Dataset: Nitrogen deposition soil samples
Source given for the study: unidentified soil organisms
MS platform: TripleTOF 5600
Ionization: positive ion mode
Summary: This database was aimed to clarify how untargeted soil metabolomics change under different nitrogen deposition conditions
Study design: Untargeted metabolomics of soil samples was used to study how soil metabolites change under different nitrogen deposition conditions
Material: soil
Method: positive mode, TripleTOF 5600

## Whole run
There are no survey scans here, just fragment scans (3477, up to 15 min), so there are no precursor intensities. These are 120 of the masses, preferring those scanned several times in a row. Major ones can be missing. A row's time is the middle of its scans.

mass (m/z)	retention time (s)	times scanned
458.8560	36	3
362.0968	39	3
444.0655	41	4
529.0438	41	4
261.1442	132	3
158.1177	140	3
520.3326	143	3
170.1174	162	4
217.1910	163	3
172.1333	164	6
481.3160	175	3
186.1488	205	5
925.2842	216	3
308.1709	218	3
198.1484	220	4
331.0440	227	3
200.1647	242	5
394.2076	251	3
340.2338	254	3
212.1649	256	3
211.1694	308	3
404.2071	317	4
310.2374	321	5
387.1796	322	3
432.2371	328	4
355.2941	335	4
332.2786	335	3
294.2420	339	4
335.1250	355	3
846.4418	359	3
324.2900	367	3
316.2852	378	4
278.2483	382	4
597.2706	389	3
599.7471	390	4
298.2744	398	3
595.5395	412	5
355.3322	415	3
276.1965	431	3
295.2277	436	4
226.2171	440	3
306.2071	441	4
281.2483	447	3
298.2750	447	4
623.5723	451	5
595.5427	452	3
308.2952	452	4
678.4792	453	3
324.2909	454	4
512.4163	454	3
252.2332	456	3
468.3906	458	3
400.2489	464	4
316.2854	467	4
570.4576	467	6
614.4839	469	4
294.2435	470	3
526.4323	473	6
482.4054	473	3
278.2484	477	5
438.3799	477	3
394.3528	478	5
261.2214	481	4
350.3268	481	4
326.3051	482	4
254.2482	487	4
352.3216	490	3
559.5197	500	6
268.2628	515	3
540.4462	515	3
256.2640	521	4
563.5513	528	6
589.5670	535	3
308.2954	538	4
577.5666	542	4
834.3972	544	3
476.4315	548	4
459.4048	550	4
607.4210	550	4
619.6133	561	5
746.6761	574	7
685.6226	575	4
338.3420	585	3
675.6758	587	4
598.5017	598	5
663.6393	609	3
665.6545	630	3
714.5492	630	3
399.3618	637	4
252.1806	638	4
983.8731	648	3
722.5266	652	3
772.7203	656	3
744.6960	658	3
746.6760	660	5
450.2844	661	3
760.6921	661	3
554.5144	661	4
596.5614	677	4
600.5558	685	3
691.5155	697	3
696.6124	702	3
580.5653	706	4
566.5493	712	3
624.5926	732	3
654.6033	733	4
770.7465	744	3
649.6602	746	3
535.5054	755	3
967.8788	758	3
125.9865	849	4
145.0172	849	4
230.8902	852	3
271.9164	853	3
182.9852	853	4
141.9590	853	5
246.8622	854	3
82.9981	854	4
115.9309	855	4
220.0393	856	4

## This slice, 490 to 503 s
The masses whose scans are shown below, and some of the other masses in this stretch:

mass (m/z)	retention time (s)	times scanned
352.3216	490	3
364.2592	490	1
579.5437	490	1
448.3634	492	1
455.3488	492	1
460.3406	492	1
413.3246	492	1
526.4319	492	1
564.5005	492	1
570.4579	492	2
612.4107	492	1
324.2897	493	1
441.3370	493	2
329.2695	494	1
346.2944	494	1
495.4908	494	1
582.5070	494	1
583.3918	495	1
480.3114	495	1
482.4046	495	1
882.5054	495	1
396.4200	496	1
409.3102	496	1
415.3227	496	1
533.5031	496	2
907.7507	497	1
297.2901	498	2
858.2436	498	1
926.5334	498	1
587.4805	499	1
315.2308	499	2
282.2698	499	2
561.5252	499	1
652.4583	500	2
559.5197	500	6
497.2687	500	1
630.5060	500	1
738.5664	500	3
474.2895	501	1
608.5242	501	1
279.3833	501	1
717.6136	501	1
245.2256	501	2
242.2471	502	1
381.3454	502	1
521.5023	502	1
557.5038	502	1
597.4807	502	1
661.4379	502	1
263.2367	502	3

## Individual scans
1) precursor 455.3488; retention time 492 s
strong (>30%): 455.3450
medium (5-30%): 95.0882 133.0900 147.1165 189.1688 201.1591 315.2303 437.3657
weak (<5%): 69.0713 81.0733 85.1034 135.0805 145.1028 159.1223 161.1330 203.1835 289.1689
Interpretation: By mass alone: 161.1330 C12H17+, 69.0713 C5H9+.

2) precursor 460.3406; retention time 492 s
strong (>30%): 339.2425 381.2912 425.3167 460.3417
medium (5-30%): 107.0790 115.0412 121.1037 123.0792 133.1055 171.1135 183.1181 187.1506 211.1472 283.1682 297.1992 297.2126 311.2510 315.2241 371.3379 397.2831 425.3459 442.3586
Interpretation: Ion formula probably C28H46NO4+. This ion alone may not settle the call.

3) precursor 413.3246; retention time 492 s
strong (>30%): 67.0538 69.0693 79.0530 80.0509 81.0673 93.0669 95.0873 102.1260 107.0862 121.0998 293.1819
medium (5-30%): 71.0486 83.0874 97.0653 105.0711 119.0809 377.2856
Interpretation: By mass alone: 119.0809 C4H11N2O2+, 107.0862 C8H11+, 80.0509 C5H6N+, 69.0693 C5H9+.

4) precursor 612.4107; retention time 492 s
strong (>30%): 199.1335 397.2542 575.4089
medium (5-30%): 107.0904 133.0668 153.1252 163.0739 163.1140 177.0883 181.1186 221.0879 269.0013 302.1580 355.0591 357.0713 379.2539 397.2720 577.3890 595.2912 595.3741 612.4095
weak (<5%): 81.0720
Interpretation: Ion formula C33H58NO9+; adduct and structure open. This scan alone may not settle the call.

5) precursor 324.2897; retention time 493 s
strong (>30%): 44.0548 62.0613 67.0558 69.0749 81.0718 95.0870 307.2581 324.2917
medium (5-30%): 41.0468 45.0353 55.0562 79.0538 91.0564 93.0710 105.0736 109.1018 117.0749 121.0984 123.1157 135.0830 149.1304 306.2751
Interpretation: NAE 18:2, C20H37NO2, [M+H]+; N-acylethanolamine by its class-specific fragments.
Annotated peaks:
324.2917: C20H38NO2+ precursor
123.1157: C9H15+
109.1018: C8H13+
95.0870: C7H11+
93.0710: C7H9+
79.0538: C6H7+
67.0558: C5H7+
62.0613: C2H8NO+

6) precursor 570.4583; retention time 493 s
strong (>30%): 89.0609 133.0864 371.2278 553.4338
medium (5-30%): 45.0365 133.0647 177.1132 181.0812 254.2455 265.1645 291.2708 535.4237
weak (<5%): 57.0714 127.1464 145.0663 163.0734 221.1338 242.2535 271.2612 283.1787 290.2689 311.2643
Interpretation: Neutral losses: NH3 to 553.4338. By mass alone: 89.0609 C4H9O2+.

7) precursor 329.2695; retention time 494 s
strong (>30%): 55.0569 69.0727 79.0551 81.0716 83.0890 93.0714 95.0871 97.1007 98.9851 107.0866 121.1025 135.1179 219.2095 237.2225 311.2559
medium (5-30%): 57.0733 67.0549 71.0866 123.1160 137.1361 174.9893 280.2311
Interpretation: C19H37O4+; most likely C19H36O4 as [M+H]+. No structure assigned. Confidence 0.94. Class: Glycerolipids.
Annotated peaks:
311.2559: C19H35O3+ (H2O lost)
237.2225: C16H29O+ (C3H8O3 lost)
219.2095: C16H27+
135.1179: C10H15+
123.1160: C9H15+
121.1025: C9H13+
107.0866: C8H11+
97.1007: C7H13+
95.0871: C7H11+
93.0714: C7H9+
79.0551: C6H7+
71.0866: C5H11+
67.0549: C5H7+

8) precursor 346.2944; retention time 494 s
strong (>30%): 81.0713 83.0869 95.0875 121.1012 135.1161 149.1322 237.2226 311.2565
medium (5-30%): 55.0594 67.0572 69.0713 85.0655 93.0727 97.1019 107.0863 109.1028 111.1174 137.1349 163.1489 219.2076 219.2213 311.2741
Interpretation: Comes out with scan 7, and together they fit one molecule, C19H36O4, as [M+H]+ there and [M+NH4]+ here. That would make the ion C19H40NO4+.
Annotated peaks:
311.2565: C19H35O3+ (H2O + NH3 lost)
237.2226: C16H29O+
163.1489: C12H19+
149.1322: C11H17+
135.1161: C10H15+
121.1012: C9H13+
111.1174: C8H15+
109.1028: C8H13+
107.0863: C8H11+
97.1019: C7H13+
85.0655: C5H9O+
83.0869: C6H11+
81.0713: C6H9+
69.0713: C5H9+

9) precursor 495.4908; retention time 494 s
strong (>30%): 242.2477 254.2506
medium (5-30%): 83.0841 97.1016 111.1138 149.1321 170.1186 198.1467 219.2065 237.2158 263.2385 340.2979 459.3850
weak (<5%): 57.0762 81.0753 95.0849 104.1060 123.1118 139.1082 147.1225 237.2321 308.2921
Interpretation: Ion formula probably C31H63N2O2+. Confidence 0.80.
Annotated peaks:
263.2385: C18H31O+
254.2506: C16H32NO+
242.2477: C15H32NO+
219.2065: C11H27N2O2+
170.1186: C9H16NO2+
149.1321: C11H17+
97.1016: C7H13+
95.0849: C7H11+
83.0841: C6H11+
Ranked candidates for C31H62N2O2 [M+H]+:
N-[(pentadecanoylamino)methyl]pentadecanamide, CCCCCCCCCCCCCCC(=O)NCNC(=O)CCCCCCCCCCCCCC 24%
other 76%

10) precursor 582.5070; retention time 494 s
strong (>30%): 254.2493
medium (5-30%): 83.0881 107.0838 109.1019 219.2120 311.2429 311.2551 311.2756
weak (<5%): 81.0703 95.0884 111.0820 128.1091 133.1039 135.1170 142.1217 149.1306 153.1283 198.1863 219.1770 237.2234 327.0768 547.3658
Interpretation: Ion formula probably C35H68NO5+. This scan alone may not settle the call. Confidence 0.74.
Annotated peaks:
311.2756: C23H35+
254.2493: C16H32NO+
219.2120: C16H27+
109.1019: C8H13+

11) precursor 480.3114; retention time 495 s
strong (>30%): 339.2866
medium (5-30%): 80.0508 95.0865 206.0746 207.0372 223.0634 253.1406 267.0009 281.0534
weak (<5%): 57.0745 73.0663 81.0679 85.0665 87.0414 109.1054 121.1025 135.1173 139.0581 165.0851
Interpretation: [M+H]+ of LPE 18:1, C23H46NO7P (rule-based lipid annotation). Double-bond position and branching are not determined.
Annotated peaks:
339.2866: C21H39O3+
95.0865: C7H11+
80.0508: C5H6N+
73.0663: C4H9O+

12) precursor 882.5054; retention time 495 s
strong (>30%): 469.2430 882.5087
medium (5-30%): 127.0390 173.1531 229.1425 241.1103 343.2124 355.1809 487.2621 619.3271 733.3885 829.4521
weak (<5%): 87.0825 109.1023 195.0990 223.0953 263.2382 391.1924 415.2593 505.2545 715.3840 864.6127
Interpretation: Ion formula probably C42H76NO18+. Confidence 0.67.
Annotated peaks:
882.5087: C42H76NO18+ precursor
829.4521: C42H69O16+ (2 H2O + NH3 lost)
733.3885: C32H61O18+
619.3271: C30H51O13+
469.2430: C24H37O9+
391.1924: C25H27O4+
343.2124: C18H31O6+
263.2382: C18H31O+
229.1425: C12H21O4+
223.0953: C12H15O4+
173.1531: C10H21O2+
127.0390: C6H7O3+
109.1023: C8H13+

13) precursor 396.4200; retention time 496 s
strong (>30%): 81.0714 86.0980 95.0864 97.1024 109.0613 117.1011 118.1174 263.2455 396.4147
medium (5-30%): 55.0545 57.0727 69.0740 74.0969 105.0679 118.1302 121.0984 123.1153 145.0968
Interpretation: By mass alone: 117.1011 C5H13N2O+, 97.1024 C7H13+, 95.0864 C7H11+, 86.0980 C5H12N+, 81.0714 C6H9+, 74.0969 C4H12N+, 55.0545 C4H7+.

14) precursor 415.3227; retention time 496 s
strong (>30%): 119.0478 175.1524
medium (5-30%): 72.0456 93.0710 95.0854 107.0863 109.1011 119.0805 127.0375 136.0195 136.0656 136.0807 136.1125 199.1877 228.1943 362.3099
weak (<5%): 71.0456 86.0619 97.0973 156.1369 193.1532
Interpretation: By mass alone: 136.1125 C9H14N+, 119.0805 C4H11N2O2+, 107.0863 C8H11+, 93.0710 C7H9+, 72.0456 C3H6NO+.

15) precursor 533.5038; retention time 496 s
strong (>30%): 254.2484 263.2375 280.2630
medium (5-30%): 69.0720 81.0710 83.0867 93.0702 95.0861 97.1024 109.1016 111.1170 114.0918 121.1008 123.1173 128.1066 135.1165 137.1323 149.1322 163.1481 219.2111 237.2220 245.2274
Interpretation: Tentative formulas, best first: C34H65N2O2+ 0.50. Assuming C34H65N2O2+: fragment formulas: 280.2630 C18H34NO+, 263.2375 C18H31O+, 254.2484 C16H32NO+, 245.2274 C18H29+, 237.2220 C16H29O+, 219.2111 C16H27+, 163.1481 C12H19+, 149.1322 C11H17+, 137.1323 C10H17+, 135.1165 C10H15+, 128.1066 C7H14NO+, 123.1173 C9H15+, 121.1008 C9H13+, 114.0918 C6H12NO+, 111.1170 C8H15+, 109.1016 C8H13+, 97.1024 C7H13+, 95.0861 C7H11+, 93.0702 C7H9+, 83.0867 C6H11+, 81.0710 C6H9+.

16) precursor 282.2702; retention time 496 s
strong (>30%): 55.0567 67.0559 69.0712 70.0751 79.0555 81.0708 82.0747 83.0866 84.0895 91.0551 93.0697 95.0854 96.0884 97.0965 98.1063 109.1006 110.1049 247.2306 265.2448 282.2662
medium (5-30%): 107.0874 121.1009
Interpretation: Ion formula probably C18H34NO+. What was isolated is the M+2 isotope of that ion.

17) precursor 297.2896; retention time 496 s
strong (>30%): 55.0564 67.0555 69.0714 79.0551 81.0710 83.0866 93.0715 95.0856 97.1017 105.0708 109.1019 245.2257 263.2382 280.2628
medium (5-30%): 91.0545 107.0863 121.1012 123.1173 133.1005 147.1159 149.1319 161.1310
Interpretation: Ion formula C18H37N2O+; adduct and structure open. This ion alone may not settle the call. Confidence 0.98.
Annotated peaks:
280.2628: C18H34NO+ (NH3 lost)
149.1319: C11H17+
147.1159: C11H15+
133.1005: C10H13+
123.1173: C9H15+
121.1012: C9H13+
109.1019: C8H13+
107.0863: C8H11+
105.0708: C8H9+
97.1017: C7H13+
95.0856: C7H11+
93.0715: C7H9+
91.0545: C7H7+
83.0866: C6H11+
81.0710: C6H9+
79.0551: C6H7+
69.0714: C5H9+
67.0555: C5H7+

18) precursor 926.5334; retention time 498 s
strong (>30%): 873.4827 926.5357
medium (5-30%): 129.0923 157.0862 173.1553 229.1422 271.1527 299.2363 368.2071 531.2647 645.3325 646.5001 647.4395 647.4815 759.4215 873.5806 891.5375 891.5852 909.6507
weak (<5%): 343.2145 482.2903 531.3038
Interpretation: By mass alone: 173.1553 C10H21O2+, 129.0923 C7H13O2+.

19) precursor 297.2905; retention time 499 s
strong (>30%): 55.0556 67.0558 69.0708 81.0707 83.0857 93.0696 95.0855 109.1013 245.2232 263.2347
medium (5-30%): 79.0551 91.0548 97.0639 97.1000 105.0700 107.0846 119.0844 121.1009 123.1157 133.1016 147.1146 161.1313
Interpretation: Ion formula probably C18H37N2O+. This ion alone may not settle the call. Confidence 0.86.
Annotated peaks:
161.1313: C12H17+
133.1016: C10H13+
123.1157: C9H15+
121.1009: C9H13+
119.0844: C9H11+
109.1013: C8H13+
107.0846: C8H11+
105.0700: C8H9+
97.1000: C7H13+
97.0639: C6H9O+
95.0855: C7H11+
93.0696: C7H9+
91.0548: C7H7+
83.0857: C6H11+
81.0707: C6H9+
79.0551: C6H7+
69.0708: C5H9+
67.0558: C5H7+
55.0556: C4H7+

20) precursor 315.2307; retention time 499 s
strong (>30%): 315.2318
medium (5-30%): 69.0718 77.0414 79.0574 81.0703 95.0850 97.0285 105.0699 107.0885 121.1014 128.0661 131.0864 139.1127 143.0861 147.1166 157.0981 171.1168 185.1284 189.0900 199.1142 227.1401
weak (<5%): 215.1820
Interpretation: By mass alone: 143.0861 C11H11+, 131.0864 C10H11+, 121.1014 C9H13+, 81.0703 C6H9+.

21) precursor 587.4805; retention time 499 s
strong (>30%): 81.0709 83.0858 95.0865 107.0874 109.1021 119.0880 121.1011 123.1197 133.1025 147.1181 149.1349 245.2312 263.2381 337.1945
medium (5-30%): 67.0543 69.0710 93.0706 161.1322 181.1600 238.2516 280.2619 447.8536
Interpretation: By mass alone: 109.1021 C8H13+, 95.0865 C7H11+, 93.0706 C7H9+, 83.0858 C6H11+, 81.0709 C6H9+, 69.0710 C5H9+.

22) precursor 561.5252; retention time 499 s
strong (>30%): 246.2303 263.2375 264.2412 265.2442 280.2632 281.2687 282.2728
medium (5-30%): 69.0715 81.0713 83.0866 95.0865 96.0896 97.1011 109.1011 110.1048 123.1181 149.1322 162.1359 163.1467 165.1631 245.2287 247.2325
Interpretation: Ion formula probably C36H67N2O2+. What was isolated is the M+2 isotope of that ion.

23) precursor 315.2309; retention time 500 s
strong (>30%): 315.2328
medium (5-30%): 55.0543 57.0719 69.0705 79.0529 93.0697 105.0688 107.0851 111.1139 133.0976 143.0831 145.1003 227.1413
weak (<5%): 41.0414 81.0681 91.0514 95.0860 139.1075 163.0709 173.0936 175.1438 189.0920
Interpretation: Tentative formulas, best first: C19H32NaO2+ 0.26. By mass alone: 95.0860 C7H11+, 69.0705 C5H9+, 55.0543 C4H7+.

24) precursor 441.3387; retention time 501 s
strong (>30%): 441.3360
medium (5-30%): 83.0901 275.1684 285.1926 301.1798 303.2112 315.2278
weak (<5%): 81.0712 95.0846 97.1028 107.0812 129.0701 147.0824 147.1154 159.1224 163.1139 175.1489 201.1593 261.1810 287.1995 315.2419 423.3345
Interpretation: By mass alone: 129.0701 C10H9+, 97.1028 C7H13+, 81.0712 C6H9+.

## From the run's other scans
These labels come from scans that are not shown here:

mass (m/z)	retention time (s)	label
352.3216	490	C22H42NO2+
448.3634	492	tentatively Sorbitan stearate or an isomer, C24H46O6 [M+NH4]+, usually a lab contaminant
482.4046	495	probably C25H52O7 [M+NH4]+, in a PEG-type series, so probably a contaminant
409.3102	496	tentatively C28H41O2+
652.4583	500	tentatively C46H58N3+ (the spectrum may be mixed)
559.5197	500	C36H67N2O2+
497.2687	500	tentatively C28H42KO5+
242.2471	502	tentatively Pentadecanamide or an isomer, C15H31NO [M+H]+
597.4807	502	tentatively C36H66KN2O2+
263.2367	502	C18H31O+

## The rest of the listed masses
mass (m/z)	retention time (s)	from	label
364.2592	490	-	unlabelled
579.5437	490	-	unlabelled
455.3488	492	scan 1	unlabelled
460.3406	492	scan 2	tentatively C28H46NO4+
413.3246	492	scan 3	unlabelled
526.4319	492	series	likely an ethoxylated polymer, one of a series with steps of C2H4O
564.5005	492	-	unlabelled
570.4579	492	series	likely an ethoxylated polymer, one of a series with steps of C2H4O
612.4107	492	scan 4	probably C33H58NO9+
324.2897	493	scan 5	NAE 18:2, C20H37NO2 [M+H]+
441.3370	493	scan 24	unlabelled
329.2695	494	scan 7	probably C19H36O4 [M+H]+
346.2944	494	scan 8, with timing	probably [M+NH4]+ of the molecule that gives 329.2695 (C19H36O4)
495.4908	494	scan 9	tentatively C31H63N2O2+
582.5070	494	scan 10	tentatively C35H68NO5+
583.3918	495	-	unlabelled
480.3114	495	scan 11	LPE 18:1, C23H46NO7P [M+H]+
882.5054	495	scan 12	tentatively C42H76NO18+
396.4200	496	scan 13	unlabelled
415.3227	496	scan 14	unlabelled
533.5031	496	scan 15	unlabelled
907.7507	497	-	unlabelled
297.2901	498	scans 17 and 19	probably C18H37N2O+
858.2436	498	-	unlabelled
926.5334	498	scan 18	unlabelled
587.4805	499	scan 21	unlabelled
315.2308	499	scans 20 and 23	unlabelled
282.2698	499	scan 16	perhaps an isotope peak of C18H34NO+
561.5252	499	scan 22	perhaps an isotope peak of C36H67N2O2+
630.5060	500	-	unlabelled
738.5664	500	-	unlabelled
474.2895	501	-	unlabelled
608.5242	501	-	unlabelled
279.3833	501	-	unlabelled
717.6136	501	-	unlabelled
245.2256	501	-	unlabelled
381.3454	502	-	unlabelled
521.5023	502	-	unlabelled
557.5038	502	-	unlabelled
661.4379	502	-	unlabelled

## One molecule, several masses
- At 494 s, 2 masses probably come from one molecule, C19H36O4: 329.2695 [M+H]+ and 346.2944 [M+NH4]+.